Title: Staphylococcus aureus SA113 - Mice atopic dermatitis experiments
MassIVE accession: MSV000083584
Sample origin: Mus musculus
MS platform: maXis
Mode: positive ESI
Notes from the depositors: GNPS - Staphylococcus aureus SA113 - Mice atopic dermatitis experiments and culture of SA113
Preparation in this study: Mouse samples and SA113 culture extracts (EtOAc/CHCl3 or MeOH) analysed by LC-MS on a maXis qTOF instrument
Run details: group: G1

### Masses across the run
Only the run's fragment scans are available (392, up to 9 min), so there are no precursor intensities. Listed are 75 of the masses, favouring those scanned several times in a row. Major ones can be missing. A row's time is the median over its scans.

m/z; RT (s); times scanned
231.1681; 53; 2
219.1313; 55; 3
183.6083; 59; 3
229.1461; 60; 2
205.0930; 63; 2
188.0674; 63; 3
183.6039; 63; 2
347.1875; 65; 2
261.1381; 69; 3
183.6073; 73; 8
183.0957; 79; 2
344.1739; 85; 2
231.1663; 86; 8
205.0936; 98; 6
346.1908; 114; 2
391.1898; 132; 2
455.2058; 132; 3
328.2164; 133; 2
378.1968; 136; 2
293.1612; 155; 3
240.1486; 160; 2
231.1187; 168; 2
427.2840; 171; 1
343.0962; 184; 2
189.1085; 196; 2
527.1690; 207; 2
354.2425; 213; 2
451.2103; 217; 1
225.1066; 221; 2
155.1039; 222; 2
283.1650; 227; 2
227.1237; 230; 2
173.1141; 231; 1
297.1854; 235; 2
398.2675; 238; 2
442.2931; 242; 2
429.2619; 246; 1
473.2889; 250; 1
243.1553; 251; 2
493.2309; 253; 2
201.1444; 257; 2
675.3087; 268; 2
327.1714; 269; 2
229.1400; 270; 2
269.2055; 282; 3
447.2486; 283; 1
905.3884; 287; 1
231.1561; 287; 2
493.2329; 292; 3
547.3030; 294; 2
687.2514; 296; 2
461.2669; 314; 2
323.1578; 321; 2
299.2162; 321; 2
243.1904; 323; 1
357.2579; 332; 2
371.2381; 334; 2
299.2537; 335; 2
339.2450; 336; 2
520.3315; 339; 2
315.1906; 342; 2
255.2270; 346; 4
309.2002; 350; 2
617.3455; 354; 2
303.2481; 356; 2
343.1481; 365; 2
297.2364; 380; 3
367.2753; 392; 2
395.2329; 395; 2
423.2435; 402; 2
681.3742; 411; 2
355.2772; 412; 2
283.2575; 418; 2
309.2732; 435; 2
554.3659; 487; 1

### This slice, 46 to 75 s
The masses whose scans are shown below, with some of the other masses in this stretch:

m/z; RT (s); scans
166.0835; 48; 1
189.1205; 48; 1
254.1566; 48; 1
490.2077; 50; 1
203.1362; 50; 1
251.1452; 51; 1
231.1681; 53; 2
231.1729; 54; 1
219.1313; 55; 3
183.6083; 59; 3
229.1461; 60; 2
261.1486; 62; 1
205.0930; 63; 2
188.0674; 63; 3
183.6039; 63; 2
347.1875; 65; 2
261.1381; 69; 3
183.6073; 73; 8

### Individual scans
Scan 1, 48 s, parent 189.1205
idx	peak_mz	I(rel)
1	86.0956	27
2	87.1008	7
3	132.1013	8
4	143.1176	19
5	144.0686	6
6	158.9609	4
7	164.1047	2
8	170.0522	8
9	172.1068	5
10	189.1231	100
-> Mass differences fit CH2O2 to 143.1176.

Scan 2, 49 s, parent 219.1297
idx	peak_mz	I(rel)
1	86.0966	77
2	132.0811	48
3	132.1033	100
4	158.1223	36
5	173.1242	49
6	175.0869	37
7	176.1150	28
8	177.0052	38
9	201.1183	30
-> Ion C9H19N2O4+, likely [M+H]+ of C9H18N2O4; structure open.

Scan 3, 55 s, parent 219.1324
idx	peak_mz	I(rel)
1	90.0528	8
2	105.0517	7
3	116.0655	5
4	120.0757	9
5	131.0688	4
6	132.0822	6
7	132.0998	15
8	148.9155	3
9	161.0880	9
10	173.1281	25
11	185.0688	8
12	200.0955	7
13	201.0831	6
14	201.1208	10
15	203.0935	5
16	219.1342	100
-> Tentative composition C9H19N2O4+.

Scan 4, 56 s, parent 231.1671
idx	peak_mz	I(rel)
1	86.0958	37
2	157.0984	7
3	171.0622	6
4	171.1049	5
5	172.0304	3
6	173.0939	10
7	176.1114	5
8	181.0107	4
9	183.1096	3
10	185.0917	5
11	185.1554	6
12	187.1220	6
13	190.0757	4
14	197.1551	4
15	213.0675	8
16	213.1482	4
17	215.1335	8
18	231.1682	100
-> Tentative formulas, best first: C11H23N2O3+, score 0.10.

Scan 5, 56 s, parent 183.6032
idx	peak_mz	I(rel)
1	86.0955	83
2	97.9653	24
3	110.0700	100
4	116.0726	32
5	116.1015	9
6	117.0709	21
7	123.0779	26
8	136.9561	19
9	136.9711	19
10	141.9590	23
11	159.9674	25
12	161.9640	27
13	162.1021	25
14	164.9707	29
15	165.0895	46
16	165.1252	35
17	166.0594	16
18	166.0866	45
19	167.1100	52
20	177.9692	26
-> Not annotated.

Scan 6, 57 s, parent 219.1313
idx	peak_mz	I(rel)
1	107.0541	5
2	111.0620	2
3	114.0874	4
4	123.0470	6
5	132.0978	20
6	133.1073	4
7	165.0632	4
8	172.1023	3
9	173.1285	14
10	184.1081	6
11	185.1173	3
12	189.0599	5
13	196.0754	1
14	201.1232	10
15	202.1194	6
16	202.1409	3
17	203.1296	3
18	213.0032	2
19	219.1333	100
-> Tentative composition C9H19N2O4+.

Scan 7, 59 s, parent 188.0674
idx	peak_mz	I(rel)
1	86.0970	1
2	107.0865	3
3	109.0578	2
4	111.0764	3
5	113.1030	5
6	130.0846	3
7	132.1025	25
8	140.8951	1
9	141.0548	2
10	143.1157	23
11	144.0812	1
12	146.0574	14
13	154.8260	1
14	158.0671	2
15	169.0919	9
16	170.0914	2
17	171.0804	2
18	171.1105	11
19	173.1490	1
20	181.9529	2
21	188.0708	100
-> Mass differences fit C2H2O to 146.0574. Small ions: 107.0865 C8H11+.

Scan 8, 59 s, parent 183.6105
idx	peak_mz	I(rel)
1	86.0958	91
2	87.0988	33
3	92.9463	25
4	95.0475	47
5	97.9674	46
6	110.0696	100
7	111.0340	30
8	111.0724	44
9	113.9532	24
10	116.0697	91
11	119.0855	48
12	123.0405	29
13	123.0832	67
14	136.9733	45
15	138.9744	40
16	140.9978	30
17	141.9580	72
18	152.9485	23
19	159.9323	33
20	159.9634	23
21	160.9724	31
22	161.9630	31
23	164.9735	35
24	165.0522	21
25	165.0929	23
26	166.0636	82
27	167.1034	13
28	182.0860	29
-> Unknown.

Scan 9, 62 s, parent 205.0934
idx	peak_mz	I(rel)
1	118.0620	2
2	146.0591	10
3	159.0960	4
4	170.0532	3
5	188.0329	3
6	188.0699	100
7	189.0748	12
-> Likely Tryptophan, NC(Cc1c[nH]c2ccccc12)C(=O)O (C11H12N2O2, [M+H]+). (p = 0.82).
Peaks: 188.0699 C11H10NO2+ | 146.0591 C9H8NO+
Candidates for C11H12N2O2 [M+H]+, with the chance of each: Tryptophan, NC(Cc1c[nH]c2ccccc12)C(=O)O, p=82% | not listed, p=18%

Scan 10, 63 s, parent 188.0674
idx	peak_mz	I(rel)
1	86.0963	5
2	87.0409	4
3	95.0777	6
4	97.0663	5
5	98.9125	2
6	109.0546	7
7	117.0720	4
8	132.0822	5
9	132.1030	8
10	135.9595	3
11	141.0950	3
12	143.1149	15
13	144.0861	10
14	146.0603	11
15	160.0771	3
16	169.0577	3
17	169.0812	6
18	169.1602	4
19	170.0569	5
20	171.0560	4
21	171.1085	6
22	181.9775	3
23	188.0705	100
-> Appears at about the same time as scan 9, and the two masses fit one molecule, C11H12N2O2, as [M+H]+ there and [M+H-NH3]+ here. That would make the ion C11H10NO2+.

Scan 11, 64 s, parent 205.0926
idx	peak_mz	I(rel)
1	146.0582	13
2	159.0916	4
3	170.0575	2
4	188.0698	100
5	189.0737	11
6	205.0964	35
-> Tentative formulas, best first: C9H12F3N2+, score 0.45; C9H14N2NaO2+, score 0.12.

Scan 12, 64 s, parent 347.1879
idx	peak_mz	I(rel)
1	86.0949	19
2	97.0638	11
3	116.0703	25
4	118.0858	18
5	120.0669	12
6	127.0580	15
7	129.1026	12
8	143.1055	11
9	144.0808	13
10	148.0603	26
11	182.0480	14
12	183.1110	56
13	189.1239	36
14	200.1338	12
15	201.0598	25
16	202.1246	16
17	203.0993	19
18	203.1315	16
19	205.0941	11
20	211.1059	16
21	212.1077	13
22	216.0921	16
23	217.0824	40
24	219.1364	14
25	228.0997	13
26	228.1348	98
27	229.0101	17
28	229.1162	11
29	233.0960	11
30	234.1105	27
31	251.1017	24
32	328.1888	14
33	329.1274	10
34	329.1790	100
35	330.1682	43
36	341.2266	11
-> Mass differences fit H2O to 329.1790. Small ions: 118.0858 C5H12NO2+, 116.0703 C5H10NO2+.

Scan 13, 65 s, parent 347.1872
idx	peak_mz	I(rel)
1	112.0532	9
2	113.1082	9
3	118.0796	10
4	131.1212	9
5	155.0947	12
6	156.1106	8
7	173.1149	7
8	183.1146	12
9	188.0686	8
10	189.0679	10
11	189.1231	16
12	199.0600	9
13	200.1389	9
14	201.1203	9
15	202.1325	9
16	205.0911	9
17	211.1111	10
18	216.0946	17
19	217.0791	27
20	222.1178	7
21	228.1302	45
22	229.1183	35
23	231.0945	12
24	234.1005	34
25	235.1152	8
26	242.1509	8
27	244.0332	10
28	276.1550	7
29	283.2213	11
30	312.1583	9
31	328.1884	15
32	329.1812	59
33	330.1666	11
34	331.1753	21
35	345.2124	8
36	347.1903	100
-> Mass differences fit H2O to 329.1812. Small ions: 113.1082 C6H13N2+.

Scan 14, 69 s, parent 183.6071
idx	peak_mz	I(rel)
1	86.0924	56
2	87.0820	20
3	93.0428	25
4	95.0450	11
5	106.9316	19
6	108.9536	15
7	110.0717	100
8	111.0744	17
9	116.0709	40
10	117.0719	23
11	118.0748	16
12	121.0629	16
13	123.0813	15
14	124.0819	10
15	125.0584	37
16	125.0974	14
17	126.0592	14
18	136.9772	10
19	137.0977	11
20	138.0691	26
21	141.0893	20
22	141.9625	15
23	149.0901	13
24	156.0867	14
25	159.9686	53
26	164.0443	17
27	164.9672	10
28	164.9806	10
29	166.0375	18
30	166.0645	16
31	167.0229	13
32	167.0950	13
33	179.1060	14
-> No annotation.

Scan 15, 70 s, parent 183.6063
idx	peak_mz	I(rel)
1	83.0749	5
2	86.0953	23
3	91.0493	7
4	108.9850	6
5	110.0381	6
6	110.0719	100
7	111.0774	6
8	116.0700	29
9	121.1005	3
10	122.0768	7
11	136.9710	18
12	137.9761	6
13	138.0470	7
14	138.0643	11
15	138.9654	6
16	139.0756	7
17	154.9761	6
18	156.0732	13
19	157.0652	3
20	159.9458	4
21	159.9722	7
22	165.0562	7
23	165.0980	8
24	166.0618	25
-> Unassigned.

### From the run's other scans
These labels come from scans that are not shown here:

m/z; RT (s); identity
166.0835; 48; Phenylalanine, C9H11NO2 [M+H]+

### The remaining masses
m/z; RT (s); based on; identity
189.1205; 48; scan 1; unlabelled
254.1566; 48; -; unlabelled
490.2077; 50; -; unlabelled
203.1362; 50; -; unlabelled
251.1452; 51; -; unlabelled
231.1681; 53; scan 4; unlabelled
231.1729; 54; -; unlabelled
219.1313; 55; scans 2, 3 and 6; probably C9H18N2O4 [M+H]+
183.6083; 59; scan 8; unlabelled
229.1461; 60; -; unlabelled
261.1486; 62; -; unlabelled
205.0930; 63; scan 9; likely Tryptophan, C11H12N2O2 [M+H]+
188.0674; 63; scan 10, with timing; probably [M+H-NH3]+ of the molecule that gives 205.0930 (likely Tryptophan)
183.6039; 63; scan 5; unlabelled
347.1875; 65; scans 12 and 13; unlabelled
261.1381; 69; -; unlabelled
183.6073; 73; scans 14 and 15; unlabelled

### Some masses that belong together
- At 63 s, 2 masses probably come from one molecule, likely Tryptophan (C11H12N2O2): 205.0930 [M+H]+ and 188.0674 [M+H-NH3]+.